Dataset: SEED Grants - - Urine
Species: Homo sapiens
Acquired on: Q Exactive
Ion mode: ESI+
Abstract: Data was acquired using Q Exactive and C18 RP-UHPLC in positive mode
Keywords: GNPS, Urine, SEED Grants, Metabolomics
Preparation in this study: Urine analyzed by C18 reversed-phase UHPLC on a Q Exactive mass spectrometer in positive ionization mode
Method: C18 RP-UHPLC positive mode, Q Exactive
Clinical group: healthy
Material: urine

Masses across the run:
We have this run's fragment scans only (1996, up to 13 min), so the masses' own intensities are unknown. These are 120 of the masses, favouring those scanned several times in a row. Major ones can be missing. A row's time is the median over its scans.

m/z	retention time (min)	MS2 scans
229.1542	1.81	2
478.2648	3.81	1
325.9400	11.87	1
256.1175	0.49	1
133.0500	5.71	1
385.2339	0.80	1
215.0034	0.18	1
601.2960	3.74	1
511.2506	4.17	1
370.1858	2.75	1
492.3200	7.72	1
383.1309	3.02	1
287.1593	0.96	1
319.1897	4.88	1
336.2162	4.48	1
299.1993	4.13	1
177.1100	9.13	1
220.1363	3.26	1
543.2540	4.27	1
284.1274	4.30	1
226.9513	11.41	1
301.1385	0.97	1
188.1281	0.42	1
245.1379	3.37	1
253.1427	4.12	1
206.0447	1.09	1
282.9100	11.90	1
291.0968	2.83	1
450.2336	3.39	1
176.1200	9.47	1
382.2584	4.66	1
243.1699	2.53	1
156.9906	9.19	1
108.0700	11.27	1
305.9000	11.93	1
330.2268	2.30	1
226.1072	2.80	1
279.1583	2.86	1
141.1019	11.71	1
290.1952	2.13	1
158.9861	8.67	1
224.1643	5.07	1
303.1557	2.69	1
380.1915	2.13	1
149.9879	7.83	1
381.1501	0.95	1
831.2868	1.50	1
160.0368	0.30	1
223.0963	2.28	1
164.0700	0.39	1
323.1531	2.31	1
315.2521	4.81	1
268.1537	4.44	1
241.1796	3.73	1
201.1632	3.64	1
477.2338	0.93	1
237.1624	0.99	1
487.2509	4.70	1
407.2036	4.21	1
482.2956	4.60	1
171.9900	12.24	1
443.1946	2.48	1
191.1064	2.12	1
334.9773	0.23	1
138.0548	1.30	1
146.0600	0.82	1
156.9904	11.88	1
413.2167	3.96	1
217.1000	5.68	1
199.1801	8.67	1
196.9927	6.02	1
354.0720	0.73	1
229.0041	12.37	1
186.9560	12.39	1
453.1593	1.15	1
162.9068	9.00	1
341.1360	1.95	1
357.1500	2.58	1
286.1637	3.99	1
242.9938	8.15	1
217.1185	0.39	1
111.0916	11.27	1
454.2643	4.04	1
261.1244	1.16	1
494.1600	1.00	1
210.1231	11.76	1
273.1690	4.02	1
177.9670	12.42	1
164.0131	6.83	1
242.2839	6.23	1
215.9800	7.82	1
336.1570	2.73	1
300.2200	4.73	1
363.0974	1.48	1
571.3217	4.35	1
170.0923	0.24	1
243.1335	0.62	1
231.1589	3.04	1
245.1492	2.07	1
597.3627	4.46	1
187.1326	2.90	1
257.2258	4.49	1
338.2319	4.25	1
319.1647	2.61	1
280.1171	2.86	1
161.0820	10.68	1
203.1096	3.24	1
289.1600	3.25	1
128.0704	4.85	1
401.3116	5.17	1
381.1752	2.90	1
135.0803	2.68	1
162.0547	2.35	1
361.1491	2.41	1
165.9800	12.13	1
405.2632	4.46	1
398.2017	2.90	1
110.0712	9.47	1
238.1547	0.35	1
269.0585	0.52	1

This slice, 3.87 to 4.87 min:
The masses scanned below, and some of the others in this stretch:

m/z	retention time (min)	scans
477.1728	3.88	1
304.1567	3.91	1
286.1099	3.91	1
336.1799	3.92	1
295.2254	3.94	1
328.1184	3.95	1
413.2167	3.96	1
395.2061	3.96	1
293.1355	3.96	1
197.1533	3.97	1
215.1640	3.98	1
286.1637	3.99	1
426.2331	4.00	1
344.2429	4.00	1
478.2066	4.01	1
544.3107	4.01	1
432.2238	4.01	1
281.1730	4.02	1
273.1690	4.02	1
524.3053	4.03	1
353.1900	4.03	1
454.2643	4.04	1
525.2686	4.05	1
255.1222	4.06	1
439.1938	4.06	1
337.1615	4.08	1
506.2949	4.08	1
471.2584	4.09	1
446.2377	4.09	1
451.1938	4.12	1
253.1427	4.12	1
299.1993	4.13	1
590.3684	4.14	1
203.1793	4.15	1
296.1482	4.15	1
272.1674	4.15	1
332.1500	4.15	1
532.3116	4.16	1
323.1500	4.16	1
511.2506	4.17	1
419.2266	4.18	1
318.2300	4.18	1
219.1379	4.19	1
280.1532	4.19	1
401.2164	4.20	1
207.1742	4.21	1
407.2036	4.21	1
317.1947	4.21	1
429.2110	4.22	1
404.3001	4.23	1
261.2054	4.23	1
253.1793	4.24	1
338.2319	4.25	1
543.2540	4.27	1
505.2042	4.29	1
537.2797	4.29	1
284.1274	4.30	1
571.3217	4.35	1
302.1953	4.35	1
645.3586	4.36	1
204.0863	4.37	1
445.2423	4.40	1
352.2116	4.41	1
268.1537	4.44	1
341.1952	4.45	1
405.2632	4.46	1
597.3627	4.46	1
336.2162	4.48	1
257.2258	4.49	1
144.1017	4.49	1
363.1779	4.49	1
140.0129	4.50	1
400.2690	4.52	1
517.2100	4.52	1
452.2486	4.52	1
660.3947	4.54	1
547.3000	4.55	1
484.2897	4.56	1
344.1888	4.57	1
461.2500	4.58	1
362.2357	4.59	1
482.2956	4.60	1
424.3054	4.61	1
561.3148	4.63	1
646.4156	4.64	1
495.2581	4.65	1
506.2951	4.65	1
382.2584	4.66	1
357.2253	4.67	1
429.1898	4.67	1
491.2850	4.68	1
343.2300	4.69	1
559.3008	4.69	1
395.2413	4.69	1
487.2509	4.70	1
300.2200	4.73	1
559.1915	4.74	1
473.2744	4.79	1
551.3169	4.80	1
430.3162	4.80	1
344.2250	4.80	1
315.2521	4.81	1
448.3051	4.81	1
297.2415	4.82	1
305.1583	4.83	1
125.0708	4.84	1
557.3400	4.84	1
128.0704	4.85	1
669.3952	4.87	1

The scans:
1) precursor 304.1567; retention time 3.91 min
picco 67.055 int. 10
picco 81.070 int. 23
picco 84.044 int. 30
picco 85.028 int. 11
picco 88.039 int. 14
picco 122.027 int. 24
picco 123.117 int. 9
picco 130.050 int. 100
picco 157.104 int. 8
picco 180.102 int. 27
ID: Formula candidates: C14H26NO4S+ 0.88. The first would be C14H25NO4S as [M+H]+. If C14H26NO4S+: peaks explained: 180.102 C10H14NO2+, 157.104 C9H17S+, 130.050 C5H8NO3+, 123.117 C9H15+, 122.027 C3H8NO2S+, 88.039 C3H6NO2+, 85.028 C4H5O2+, 84.044 C4H6NO+, 81.070 C6H9+, 67.055 C5H7+. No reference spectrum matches. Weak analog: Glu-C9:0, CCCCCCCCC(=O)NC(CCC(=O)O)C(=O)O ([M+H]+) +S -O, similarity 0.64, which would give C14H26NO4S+.

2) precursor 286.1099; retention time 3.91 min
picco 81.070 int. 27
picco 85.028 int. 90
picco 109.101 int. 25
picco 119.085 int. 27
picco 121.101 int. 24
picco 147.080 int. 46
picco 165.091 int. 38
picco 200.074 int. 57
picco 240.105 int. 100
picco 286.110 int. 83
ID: The ion is C13H20NO4S+. Confidence 0.91.
Assigned peaks:
m/z 286.110 C13H20NO4S+ (precursor)
m/z 240.105 C12H18NO2S+
m/z 200.074 C9H14NO2S+
m/z 165.091 C10H13O2+
m/z 147.080 C10H11O+
m/z 121.101 C9H13+
m/z 119.085 C9H11+
m/z 109.101 C8H13+
m/z 85.028 C4H5O2+
m/z 81.070 C6H9+

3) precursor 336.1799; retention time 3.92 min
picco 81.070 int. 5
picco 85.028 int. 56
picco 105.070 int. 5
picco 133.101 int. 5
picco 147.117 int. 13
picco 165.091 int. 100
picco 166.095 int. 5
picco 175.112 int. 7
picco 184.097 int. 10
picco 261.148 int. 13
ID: The ion is C18H26NO5+. Confidence 1.00.
Assigned peaks:
m/z 261.148 C16H21O3+
m/z 184.097 C9H14NO3+
m/z 175.112 C12H15O+
m/z 165.091 C10H13O2+
m/z 147.117 C11H15+
m/z 133.101 C10H13+
m/z 105.070 C8H9+
m/z 85.028 C4H5O2+
m/z 81.070 C6H9+

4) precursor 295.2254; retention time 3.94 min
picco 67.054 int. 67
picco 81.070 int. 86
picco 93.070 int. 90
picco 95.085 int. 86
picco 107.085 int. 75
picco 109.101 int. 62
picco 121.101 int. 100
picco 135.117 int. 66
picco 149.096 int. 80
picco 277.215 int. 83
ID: The ion is C18H31O3+. Confidence 0.99.
Assigned peaks:
m/z 277.215 C18H29O2+
m/z 149.096 C10H13O+
m/z 135.117 C10H15+
m/z 121.101 C9H13+
m/z 109.101 C8H13+
m/z 107.085 C8H11+
m/z 95.085 C7H11+
m/z 93.070 C7H9+
m/z 81.070 C6H9+
m/z 67.054 C5H7+

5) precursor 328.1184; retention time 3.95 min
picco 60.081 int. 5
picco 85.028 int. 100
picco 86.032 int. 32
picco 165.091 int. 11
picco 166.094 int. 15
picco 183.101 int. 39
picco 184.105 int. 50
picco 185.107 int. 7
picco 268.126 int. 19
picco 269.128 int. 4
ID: Likely formula C13H23NO5S ([M+Na]+, ion C13H23NNaO5S+). Confidence 0.90. Likely class: Carboxylic acids and derivatives. This ion alone may not settle the call.
Assigned peaks:
m/z 183.101 C10H15O3+
m/z 165.091 C10H13O2+
m/z 85.028 C4H5O2+
m/z 60.081 C3H10N+

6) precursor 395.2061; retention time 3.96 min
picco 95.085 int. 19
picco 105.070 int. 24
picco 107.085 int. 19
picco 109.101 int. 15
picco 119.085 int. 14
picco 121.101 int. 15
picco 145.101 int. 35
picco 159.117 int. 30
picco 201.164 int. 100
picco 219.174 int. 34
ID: Best ion formula, uncertain: C21H31O7+. Confidence 0.81.
Assigned peaks:
m/z 219.174 C15H23O+
m/z 201.164 C15H21+
m/z 159.117 C12H15+
m/z 145.101 C11H13+
m/z 121.101 C9H13+
m/z 119.085 C9H11+
m/z 109.101 C8H13+
m/z 107.085 C8H11+
m/z 105.070 C8H9+
m/z 95.085 C7H11+

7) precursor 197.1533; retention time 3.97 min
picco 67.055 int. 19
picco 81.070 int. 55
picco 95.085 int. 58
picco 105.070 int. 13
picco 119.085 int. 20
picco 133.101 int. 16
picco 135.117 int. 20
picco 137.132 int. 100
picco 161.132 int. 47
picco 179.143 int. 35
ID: The ion is C12H21O2+. Confidence 1.00.
Assigned peaks:
m/z 179.143 C12H19O+
m/z 161.132 C12H17+
m/z 137.132 C10H17+
m/z 135.117 C10H15+
m/z 133.101 C10H13+
m/z 119.085 C9H11+
m/z 105.070 C8H9+
m/z 95.085 C7H11+
m/z 81.070 C6H9+
m/z 67.055 C5H7+

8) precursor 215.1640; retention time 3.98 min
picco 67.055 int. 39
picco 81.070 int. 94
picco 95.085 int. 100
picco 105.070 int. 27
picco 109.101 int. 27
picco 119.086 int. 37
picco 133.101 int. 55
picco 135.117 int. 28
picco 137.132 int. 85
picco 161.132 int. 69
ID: The ion is C12H23O3+. Confidence 1.00.
Assigned peaks:
m/z 161.132 C12H17+
m/z 137.132 C10H17+
m/z 135.117 C10H15+
m/z 133.101 C10H13+
m/z 119.086 C9H11+
m/z 109.101 C8H13+
m/z 105.070 C8H9+
m/z 95.085 C7H11+
m/z 81.070 C6H9+
m/z 67.055 C5H7+

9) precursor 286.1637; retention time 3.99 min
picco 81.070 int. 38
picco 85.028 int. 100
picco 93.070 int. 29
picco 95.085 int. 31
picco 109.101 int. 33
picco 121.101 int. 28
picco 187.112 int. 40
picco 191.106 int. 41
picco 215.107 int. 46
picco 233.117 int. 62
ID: The ion is C14H24NO5+. Confidence 0.96.
Assigned peaks:
m/z 233.117 C14H17O3+
m/z 215.107 C14H15O2+
m/z 191.106 C12H15O2+
m/z 187.112 C13H15O+
m/z 121.101 C9H13+
m/z 109.101 C8H13+
m/z 95.085 C7H11+
m/z 93.070 C7H9+
m/z 85.028 C4H5O2+
m/z 81.070 C6H9+

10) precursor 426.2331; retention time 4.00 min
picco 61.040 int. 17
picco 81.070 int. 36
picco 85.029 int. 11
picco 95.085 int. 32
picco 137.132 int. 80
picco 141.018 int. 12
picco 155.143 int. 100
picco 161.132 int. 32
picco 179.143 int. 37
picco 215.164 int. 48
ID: Likely formula C18H32O10 ([M+NH4]+, ion C18H36NO10+). Confidence 0.99.
Assigned peaks:
m/z 215.164 C12H23O3+
m/z 179.143 C12H19O+
m/z 161.132 C12H17+
m/z 155.143 C10H19O+
m/z 141.018 C6H5O4+
m/z 137.132 C10H17+
m/z 95.085 C7H11+
m/z 85.029 C4H5O2+
m/z 81.070 C6H9+

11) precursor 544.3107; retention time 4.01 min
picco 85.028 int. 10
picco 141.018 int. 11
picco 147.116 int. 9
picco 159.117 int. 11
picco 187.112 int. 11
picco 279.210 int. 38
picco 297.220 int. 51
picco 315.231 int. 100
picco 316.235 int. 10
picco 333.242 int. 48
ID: Likely formula C27H42O10 ([M+NH4]+, ion C27H46NO10+). Confidence 0.93.
Assigned peaks:
m/z 333.242 C21H33O3+
m/z 315.231 C21H31O2+
m/z 297.220 C21H29O+
m/z 279.210 C21H27+
m/z 187.112 C13H15O+
m/z 159.117 C12H15+
m/z 147.116 C11H15+
m/z 141.018 C6H5O4+
m/z 85.028 C4H5O2+

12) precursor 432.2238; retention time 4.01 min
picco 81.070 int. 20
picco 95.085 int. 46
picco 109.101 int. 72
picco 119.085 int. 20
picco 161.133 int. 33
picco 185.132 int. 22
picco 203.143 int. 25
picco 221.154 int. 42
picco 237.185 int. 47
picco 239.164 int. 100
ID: The ion is C20H34NO9+. Confidence 0.98.
Assigned peaks:
m/z 239.164 C14H23O3+
m/z 237.185 C15H25O2+
m/z 221.154 C14H21O2+
m/z 203.143 C14H19O+
m/z 185.132 C14H17+
m/z 161.133 C12H17+
m/z 119.085 C9H11+
m/z 109.101 C8H13+
m/z 95.085 C7H11+
m/z 81.070 C6H9+

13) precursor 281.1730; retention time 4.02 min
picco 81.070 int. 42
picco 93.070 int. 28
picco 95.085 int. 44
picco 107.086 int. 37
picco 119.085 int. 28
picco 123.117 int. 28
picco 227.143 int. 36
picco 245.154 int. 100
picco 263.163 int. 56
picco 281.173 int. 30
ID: The ion is C16H25O4+. Confidence 1.00.
Assigned peaks:
m/z 281.173 C16H25O4+ (precursor)
m/z 263.163 C16H23O3+
m/z 245.154 C16H21O2+
m/z 227.143 C16H19O+
m/z 123.117 C9H15+
m/z 119.085 C9H11+
m/z 107.086 C8H11+
m/z 95.085 C7H11+
m/z 93.070 C7H9+
m/z 81.070 C6H9+
Chance of each structure for C16H24O4 [M+H]+:
0.18 CC1CCCC=CC2CC(O)CC2C(O)C=CC(=O)O1
0.82 none of these

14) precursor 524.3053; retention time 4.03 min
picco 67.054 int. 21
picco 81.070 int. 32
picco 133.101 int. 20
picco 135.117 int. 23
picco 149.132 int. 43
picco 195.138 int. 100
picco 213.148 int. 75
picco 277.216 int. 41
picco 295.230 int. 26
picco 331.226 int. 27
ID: The ion is C24H46NO11+. Confidence 0.98. Likely class: Fatty Acyls.
Assigned peaks:
m/z 331.226 C21H31O3+
m/z 295.230 C21H29N+•
m/z 277.216 C18H29O2+
m/z 213.148 C12H21O3+
m/z 195.138 C12H19O2+
m/z 149.132 C11H17+
m/z 135.117 C10H15+
m/z 133.101 C10H13+
m/z 81.070 C6H9+
m/z 67.054 C5H7+

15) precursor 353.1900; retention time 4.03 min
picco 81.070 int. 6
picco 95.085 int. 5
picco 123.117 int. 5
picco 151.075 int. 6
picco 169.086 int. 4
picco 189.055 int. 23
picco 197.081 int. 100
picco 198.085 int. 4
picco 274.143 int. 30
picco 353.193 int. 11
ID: Fragments with one fitting formula: 95.085 C7H11+, 81.070 C6H9+. Formula: undetermined. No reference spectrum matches.

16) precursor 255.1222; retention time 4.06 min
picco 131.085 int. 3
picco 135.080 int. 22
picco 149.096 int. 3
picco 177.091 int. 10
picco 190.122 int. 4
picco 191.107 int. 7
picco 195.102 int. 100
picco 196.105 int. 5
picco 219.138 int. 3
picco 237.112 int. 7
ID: Likely formula C13H18O5 ([M+H]+, ion C13H19O5+). Confidence 0.96.
Assigned peaks:
m/z 237.112 C13H17O4+
m/z 195.102 C11H15O3+
m/z 191.107 C12H15O2+
m/z 177.091 C11H13O2+
m/z 135.080 C9H11O+
Chance of each structure for C13H18O5 [M+H]+:
0.49 3,4-dimethyl-5-carboxyethyl-2-furanbutanoic acid, Cc1c(CCCC(=O)O)oc(CCC(=O)O)c1C
0.11 4-methyl-5-carboxyethyl-2-furanpentanoic acid, Cc1cc(CCCCC(=O)O)oc1CCC(=O)O
0.40 none of these

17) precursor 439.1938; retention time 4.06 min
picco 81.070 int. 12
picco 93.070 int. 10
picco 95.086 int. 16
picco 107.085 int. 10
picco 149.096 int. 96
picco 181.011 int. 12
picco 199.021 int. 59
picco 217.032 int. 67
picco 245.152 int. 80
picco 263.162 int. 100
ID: Likely formula C20H32O9 ([M+Na]+, ion C20H32NaO9+). Confidence 0.95.
Assigned peaks:
m/z 263.162 C14H24NaO3+
m/z 245.152 C14H22NaO2+
m/z 217.032 C6H10NaO7+
m/z 199.021 C6H8NaO6+
m/z 181.011 C6H6NaO5+
m/z 149.096 C10H13O+
m/z 107.085 C8H11+
m/z 95.086 C7H11+
m/z 93.070 C7H9+
m/z 81.070 C6H9+

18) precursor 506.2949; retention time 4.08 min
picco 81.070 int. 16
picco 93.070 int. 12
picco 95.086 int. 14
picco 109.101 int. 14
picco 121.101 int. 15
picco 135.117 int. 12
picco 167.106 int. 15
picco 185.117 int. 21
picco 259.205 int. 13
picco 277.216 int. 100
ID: Likely formula C24H40O10 ([M+NH4]+, ion C24H44NO10+). Confidence 0.96.
Assigned peaks:
m/z 277.216 C18H29O2+
m/z 259.205 C18H27O+
m/z 185.117 C10H17O3+
m/z 167.106 C10H15O2+
m/z 135.117 C10H15+
m/z 121.101 C9H13+
m/z 109.101 C8H13+
m/z 95.086 C7H11+
m/z 93.070 C7H9+
m/z 81.070 C6H9+

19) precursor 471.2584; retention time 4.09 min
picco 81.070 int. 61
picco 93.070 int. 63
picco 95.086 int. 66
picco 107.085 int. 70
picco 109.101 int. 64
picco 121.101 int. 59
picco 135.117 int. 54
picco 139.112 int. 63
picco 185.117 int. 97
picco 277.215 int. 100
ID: Appears at about the same time as scan 18, and together they fit one molecule, C24H40O10, as [M+NH4]+ there and [M+H-H2O]+ here. The ion is then C24H39O9+.
Assigned peaks:
m/z 277.215 C18H29O2+
m/z 185.117 C10H17O3+
m/z 139.112 C9H15O+
m/z 135.117 C10H15+
m/z 121.101 C9H13+
m/z 109.101 C8H13+
m/z 107.085 C8H11+
m/z 95.086 C7H11+
m/z 93.070 C7H9+
m/z 81.070 C6H9+

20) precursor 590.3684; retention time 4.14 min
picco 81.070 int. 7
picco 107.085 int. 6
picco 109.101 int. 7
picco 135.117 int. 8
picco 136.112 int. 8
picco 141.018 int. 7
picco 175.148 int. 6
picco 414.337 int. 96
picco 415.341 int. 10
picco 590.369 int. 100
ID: Likely formula C33H51NO8 ([M+H]+, ion C33H52NO8+). Confidence 0.91. Likely class: Steroids and steroid derivatives.
Assigned peaks:
m/z 590.369 C33H52NO8+ (precursor)
m/z 414.337 C27H44NO2+
m/z 175.148 C13H19+
m/z 141.018 C6H5O4+
m/z 136.112 C9H14N+
m/z 135.117 C10H15+
m/z 109.101 C8H13+
m/z 107.085 C8H11+
m/z 81.070 C6H9+

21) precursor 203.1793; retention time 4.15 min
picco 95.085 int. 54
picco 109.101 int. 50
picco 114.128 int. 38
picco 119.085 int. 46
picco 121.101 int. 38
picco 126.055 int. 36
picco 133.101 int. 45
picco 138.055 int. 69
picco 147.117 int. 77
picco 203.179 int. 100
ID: The ion is C15H23+. Confidence 1.00.
Assigned peaks:
m/z 203.179 C15H23+ (precursor)
m/z 147.117 C11H15+
m/z 133.101 C10H13+
m/z 121.101 C9H13+
m/z 119.085 C9H11+
m/z 109.101 C8H13+
m/z 95.085 C7H11+

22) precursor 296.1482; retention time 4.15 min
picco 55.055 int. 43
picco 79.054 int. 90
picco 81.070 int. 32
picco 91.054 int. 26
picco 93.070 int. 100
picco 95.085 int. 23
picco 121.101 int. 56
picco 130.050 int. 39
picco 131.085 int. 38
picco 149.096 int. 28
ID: Likely formula C15H21NO5 ([M+H]+, ion C15H22NO5+). Confidence 0.83.
Assigned peaks:
m/z 149.096 C10H13O+
m/z 131.085 C10H11+
m/z 130.050 C5H8NO3+
m/z 121.101 C9H13+
m/z 95.085 C7H11+
m/z 93.070 C7H9+
m/z 91.054 C7H7+
m/z 81.070 C6H9+
m/z 79.054 C6H7+
m/z 55.055 C4H7+

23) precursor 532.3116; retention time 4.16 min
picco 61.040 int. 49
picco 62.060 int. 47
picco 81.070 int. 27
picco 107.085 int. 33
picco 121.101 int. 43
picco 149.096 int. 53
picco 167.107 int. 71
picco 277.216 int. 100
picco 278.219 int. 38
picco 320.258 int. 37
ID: Best ion formula, uncertain: C26H46NO10+. Confidence 0.75.
Assigned peaks:
m/z 320.258 C20H34NO2+
m/z 277.216 C18H29O2+
m/z 167.107 C10H15O2+
m/z 149.096 C10H13O+
m/z 121.101 C9H13+
m/z 107.085 C8H11+
m/z 81.070 C6H9+
m/z 62.060 C2H8NO+

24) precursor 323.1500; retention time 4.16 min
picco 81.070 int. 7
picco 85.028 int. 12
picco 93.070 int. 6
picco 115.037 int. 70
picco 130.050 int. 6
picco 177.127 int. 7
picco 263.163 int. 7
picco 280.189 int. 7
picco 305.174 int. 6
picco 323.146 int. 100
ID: Fragments with one fitting formula: 130.050 C5H8NO3+, 93.070 C7H9+, 85.028 C4H5O2+, 81.070 C6H9+. Formula: undetermined. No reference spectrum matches.

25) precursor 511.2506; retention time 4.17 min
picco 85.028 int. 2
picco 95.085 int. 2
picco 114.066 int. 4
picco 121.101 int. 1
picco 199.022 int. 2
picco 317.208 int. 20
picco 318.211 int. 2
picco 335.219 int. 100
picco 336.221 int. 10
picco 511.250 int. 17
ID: Likely formula C24H40O10 ([M+Na]+, ion C24H40NaO10+). Confidence 0.95.
Assigned peaks:
m/z 511.250 C24H40NaO10+ (precursor)
m/z 335.219 C18H32NaO4+
m/z 317.208 C18H30NaO3+

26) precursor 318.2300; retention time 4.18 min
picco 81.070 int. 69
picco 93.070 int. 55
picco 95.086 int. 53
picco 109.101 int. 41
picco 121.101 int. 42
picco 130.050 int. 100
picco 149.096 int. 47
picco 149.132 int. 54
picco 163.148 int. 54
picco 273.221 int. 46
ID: Fragments with one fitting formula: 109.101 C8H13+, 95.086 C7H11+, 93.070 C7H9+, 81.070 C6H9+. Formula: undetermined. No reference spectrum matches.

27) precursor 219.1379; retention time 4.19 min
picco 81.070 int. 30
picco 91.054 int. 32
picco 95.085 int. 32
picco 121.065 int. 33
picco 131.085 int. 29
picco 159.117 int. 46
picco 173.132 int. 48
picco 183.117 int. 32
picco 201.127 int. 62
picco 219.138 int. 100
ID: The ion is C14H19O2+. Confidence 1.00.
Assigned peaks:
m/z 219.138 C14H19O2+ (precursor)
m/z 201.127 C14H17O+
m/z 183.117 C14H15+
m/z 173.132 C13H17+
m/z 159.117 C12H15+
m/z 131.085 C10H11+
m/z 121.065 C8H9O+
m/z 95.085 C7H11+
m/z 91.054 C7H7+
m/z 81.070 C6H9+

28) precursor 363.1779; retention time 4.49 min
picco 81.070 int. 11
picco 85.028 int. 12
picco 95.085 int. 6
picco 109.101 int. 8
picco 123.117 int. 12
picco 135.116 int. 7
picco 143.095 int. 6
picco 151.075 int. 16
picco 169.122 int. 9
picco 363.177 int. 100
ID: Fragments with one fitting formula: 135.116 C10H15+, 123.117 C9H15+, 109.101 C8H13+, 95.085 C7H11+, 85.028 C4H5O2+, 81.070 C6H9+. Formula: undetermined. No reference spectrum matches.

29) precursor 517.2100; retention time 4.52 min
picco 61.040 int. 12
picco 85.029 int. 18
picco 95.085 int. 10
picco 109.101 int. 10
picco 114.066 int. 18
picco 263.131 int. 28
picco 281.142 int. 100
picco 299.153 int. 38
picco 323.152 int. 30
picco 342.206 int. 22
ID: Fragments with one fitting formula: 114.066 C4H8N3O+, 109.101 C8H13+, 95.085 C7H11+, 85.029 C4H5O2+. Formula: undetermined. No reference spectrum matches.

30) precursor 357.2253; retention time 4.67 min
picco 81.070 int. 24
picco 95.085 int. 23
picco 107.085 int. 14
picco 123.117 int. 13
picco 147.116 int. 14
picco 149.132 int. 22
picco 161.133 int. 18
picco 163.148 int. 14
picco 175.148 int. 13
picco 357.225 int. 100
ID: Fragments with one fitting formula: 163.148 C12H19+, 161.133 C12H17+, 149.132 C11H17+, 147.116 C11H15+, 123.117 C9H15+, 107.085 C8H11+, 95.085 C7H11+, 81.070 C6H9+. Formula candidates: C19H33O6+ 0.45. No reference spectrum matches.

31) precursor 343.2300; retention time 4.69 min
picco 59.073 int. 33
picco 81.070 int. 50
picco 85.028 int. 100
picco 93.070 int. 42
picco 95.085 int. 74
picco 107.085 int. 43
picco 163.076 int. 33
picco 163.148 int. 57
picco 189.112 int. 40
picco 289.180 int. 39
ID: Fragments with one fitting formula: 163.148 C12H19+, 107.085 C8H11+, 95.085 C7H11+, 93.070 C7H9+, 85.028 C4H5O2+, 81.070 C6H9+. Formula: undetermined. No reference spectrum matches.

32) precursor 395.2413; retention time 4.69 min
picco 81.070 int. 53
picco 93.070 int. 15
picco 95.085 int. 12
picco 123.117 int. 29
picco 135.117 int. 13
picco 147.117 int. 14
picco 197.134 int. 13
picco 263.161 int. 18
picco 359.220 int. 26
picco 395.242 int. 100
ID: Best ion formula, uncertain: C20H36NaO6+. This ion alone may not settle the call. Confidence 0.53.
Assigned peaks:
m/z 395.242 C20H36NaO6+ (precursor)
m/z 263.161 C14H24NaO3+
m/z 147.117 C11H15+
m/z 135.117 C10H15+
m/z 123.117 C9H15+
m/z 95.085 C7H11+
m/z 93.070 C7H9+
m/z 81.070 C6H9+

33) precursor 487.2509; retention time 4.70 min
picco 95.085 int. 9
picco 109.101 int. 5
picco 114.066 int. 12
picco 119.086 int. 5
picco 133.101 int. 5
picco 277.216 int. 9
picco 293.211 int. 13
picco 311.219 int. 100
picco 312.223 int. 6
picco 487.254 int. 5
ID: Best ion formula, uncertain: C22H40NaO10+. This ion alone may not settle the call. Confidence 0.71.
Assigned peaks:
m/z 487.254 C22H40NaO10+ (precursor)
m/z 311.219 C16H32NaO4+
m/z 293.211 C18H29O3+
m/z 277.216 C18H29O2+
m/z 133.101 C10H13+
m/z 119.086 C9H11+
m/z 109.101 C8H13+
m/z 95.085 C7H11+

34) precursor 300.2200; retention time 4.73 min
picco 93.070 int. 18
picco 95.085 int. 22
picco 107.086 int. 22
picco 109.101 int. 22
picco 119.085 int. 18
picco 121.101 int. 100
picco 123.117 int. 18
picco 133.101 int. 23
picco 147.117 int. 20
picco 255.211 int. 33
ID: Fragments with one fitting formula: 123.117 C9H15+, 121.101 C9H13+, 109.101 C8H13+, 107.086 C8H11+, 95.085 C7H11+, 93.070 C7H9+. Formula: undetermined. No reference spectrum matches.

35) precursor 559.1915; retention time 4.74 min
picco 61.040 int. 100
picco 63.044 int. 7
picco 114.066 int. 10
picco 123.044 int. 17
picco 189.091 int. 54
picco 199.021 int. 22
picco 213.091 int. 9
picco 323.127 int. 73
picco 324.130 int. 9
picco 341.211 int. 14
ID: Fragments with one fitting formula: 123.044 C7H7O2+, 114.066 C4H8N3O+, 63.044 C2H7O2+. Formula: undetermined. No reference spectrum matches.

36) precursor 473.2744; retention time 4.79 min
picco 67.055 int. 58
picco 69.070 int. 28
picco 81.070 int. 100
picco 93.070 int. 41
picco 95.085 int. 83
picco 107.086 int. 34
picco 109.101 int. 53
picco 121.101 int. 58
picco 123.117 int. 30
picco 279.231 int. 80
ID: Best ion formula, uncertain: C24H41O9+. Confidence 0.64.
Assigned peaks:
m/z 279.231 C18H31O2+
m/z 123.117 C9H15+
m/z 121.101 C9H13+
m/z 109.101 C8H13+
m/z 107.086 C8H11+
m/z 95.085 C7H11+
m/z 93.070 C7H9+
m/z 81.070 C6H9+
m/z 69.070 C5H9+
m/z 67.055 C5H7+

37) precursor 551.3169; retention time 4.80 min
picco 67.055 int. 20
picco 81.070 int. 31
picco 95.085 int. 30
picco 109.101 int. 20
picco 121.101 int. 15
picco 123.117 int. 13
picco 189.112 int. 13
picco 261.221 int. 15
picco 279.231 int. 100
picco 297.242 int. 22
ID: Fragments with one fitting formula: 123.117 C9H15+, 121.101 C9H13+, 109.101 C8H13+, 95.085 C7H11+, 81.070 C6H9+, 67.055 C5H7+. Formula: undetermined. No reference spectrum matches.

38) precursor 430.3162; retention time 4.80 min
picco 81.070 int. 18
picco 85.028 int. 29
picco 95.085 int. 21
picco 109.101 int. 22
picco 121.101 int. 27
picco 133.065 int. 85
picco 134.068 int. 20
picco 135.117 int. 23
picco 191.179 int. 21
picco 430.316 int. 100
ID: A weak lead: CAR 16:1;O2, C23H43NO6, [M+H]+. Confidence 0.51.
Assigned peaks:
m/z 430.316 C23H44NO6+ (precursor)
m/z 191.179 C14H23+
m/z 135.117 C10H15+
m/z 133.065 C9H9O+
m/z 121.101 C9H13+
m/z 109.101 C8H13+
m/z 95.085 C7H11+
m/z 85.028 C4H5O2+
m/z 81.070 C6H9+

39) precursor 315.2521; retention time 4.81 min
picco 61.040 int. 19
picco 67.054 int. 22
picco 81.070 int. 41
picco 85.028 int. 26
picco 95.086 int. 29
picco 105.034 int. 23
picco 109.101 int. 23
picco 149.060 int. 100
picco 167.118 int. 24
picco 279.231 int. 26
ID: Likely formula C18H34O4 ([M+H]+, ion C18H35O4+). Confidence 0.74.
Assigned peaks:
m/z 279.231 C18H31O2+
m/z 109.101 C8H13+
m/z 105.034 C7H5O+
m/z 95.086 C7H11+
m/z 85.028 C4H5O2+
m/z 81.070 C6H9+
m/z 67.054 C5H7+

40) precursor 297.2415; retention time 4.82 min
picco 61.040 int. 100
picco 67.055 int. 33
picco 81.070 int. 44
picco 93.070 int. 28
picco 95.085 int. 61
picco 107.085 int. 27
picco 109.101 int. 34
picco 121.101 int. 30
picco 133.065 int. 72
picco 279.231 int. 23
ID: Comes out with scan 39, and together they fit one molecule, C18H34O4, as [M+H]+ there and [M+H-H2O]+ here. So this ion is probably C18H33O3+.
Assigned peaks:
m/z 279.231 C18H31O2+
m/z 133.065 C9H9O+
m/z 121.101 C9H13+
m/z 109.101 C8H13+
m/z 107.085 C8H11+
m/z 95.085 C7H11+
m/z 93.070 C7H9+
m/z 81.070 C6H9+
m/z 67.055 C5H7+

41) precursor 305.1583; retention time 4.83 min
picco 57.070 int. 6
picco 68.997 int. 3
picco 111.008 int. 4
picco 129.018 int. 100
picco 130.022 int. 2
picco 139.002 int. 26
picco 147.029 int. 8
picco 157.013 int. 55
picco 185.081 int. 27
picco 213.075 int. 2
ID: [M+H]+ of C14H24O7; a weak lead is 5-butoxy-3-butoxycarbonyl-3-hydroxy-5-oxopentanoic acid, CCCCOC(=O)CC(O)(CC(=O)O)C(=O)OCCCC or something close to it. Confidence 0.52.
Assigned peaks:
m/z 185.081 C9H13O4+
m/z 157.013 C6H5O5+
m/z 147.029 C5H7O5+
m/z 129.018 C5H5O4+
m/z 111.008 C5H3O3+
m/z 57.070 C4H9+
Chance of each structure for C14H24O7 [M+H]+:
0.36 5-butoxy-3-butoxycarbonyl-3-hydroxy-5-oxopentanoic acid, CCCCOC(=O)CC(O)(CC(=O)O)C(=O)OCCCC
0.22 1,3-Dibutyl citrate, CCCCOC(=O)CC(O)(CC(=O)OCCCC)C(=O)O
0.03 CCCCOC(=O)CC(O)(CC(=O)OCC)C(=O)OCC
0.39 none of these

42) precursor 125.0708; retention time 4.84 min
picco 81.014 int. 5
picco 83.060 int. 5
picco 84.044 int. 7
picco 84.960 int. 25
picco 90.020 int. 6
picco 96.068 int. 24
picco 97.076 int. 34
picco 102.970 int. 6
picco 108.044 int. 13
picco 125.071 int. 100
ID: Likely formula C6H8N2O ([M+H]+, ion C6H9N2O+). Confidence 0.81.
Assigned peaks:
m/z 125.071 C6H9N2O+ (precursor)
m/z 108.044 C6H6NO+
m/z 97.076 C5H9N2+
m/z 84.044 C4H6NO+
m/z 83.060 C4H7N2+

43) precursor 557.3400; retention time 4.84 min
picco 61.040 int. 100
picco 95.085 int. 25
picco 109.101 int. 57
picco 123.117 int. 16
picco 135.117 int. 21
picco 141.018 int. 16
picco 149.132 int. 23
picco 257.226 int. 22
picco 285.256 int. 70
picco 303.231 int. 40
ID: Best ion formula, uncertain: C28H49N2O9+. This scan alone may not settle the call. Confidence 0.73.
Assigned peaks:
m/z 303.231 C20H31O2+
m/z 285.256 C21H33+
m/z 257.226 C19H29+
m/z 149.132 C11H17+
m/z 141.018 C6H5O4+
m/z 135.117 C10H15+
m/z 123.117 C9H15+
m/z 109.101 C8H13+
m/z 95.085 C7H11+

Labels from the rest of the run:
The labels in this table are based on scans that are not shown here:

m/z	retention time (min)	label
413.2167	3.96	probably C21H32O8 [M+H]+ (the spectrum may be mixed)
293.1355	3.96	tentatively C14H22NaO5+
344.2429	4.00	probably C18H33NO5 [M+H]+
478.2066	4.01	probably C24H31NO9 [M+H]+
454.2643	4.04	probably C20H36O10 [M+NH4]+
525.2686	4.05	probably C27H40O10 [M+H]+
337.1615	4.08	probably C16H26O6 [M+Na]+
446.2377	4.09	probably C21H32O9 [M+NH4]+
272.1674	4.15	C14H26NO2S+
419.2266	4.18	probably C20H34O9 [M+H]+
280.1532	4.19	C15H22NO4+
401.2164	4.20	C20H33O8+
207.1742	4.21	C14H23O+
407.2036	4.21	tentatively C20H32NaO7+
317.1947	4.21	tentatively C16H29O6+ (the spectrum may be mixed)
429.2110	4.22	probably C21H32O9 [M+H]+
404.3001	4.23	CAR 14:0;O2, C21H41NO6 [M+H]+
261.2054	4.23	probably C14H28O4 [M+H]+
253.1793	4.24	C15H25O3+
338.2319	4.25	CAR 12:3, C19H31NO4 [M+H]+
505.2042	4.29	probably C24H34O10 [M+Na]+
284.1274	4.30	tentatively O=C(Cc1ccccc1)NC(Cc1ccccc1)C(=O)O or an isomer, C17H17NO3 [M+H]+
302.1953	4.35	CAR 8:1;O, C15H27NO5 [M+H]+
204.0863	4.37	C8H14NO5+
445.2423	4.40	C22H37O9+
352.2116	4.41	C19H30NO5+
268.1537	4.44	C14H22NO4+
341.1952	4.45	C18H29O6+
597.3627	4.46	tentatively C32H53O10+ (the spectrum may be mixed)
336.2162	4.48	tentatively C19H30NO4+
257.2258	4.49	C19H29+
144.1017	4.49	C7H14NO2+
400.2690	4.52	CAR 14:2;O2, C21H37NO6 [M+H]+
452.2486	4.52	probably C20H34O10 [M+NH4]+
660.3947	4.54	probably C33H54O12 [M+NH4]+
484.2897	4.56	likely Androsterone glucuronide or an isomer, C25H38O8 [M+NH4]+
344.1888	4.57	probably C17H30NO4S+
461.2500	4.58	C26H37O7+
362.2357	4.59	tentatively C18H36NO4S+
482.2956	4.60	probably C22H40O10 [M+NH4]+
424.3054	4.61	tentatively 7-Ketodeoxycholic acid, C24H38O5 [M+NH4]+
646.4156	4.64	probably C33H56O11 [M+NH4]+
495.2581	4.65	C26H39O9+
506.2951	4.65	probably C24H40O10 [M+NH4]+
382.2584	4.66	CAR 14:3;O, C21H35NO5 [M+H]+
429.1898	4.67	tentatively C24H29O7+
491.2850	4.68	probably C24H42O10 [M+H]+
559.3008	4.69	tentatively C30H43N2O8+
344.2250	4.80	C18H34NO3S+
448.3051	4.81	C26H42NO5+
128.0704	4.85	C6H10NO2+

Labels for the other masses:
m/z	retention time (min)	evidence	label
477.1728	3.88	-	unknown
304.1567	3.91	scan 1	unknown
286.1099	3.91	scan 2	C13H20NO4S+
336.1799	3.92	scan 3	C18H26NO5+
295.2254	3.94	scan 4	C18H31O3+
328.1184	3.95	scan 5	probably C13H23NO5S [M+Na]+
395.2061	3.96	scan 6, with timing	probably [M+H-H2O]+ of the molecule that gives 413.2167 (C21H32O8)
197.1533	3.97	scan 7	C12H21O2+
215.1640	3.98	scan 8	C12H23O3+
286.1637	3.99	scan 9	C14H24NO5+
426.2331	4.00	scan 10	probably C18H32O10 [M+NH4]+
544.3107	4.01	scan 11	probably C27H42O10 [M+NH4]+
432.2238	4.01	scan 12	C20H34NO9+
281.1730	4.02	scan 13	C16H25O4+
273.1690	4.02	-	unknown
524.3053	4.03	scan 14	C24H46NO11+
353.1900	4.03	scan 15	unknown
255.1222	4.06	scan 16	probably C13H18O5 [M+H]+
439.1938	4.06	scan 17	probably C20H32O9 [M+Na]+
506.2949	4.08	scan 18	probably C24H40O10 [M+NH4]+
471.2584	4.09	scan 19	C24H39O9+
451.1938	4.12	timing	probably [M+Na]+ of the molecule that gives 446.2377 (C21H32O9)
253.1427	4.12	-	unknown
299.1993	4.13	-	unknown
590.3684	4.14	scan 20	probably C33H51NO8 [M+H]+
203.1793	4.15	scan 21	C15H23+
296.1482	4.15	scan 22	probably C15H21NO5 [M+H]+
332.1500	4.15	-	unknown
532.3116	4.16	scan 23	tentatively C26H46NO10+
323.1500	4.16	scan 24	unknown
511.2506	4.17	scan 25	probably C24H40O10 [M+Na]+
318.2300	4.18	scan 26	unknown
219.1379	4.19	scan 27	C14H19O2+
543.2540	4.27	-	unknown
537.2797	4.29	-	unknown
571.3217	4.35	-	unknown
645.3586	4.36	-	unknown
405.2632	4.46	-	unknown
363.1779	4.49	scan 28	unknown
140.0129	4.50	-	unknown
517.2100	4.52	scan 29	unknown
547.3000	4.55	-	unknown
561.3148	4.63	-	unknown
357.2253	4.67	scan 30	unknown
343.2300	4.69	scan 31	unknown
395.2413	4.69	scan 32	tentatively C20H36NaO6+
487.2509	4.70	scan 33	tentatively C22H40NaO10+
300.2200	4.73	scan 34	unknown
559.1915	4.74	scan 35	unknown
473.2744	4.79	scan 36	tentatively C24H41O9+
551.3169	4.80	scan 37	unknown
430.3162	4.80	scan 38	tentatively CAR 16:1;O2, C23H43NO6 [M+H]+
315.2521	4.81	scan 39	probably C18H34O4 [M+H]+
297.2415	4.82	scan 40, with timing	probably [M+H-H2O]+ of the molecule that gives 315.2521 (C18H34O4)
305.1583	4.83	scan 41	tentatively 5-butoxy-3-butoxycarbonyl-3-hydroxy-5-oxopentanoic acid or an isomer, C14H24O7 [M+H]+
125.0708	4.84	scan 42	probably C6H8N2O [M+H]+
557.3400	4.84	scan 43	tentatively C28H49N2O9+
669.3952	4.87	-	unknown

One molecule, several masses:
- At 3.96 min, 2 masses probably come from one molecule, C21H32O8: 413.2167 [M+H]+ and 395.2061 [M+H-H2O]+.
- At 4.09 min, 2 masses probably come from one molecule, C21H32O9: 446.2377 [M+NH4]+ and 451.1938 [M+Na]+.
- At 4.81 min, 2 masses probably come from one molecule, C18H34O4: 315.2521 [M+H]+ and 297.2415 [M+H-H2O]+.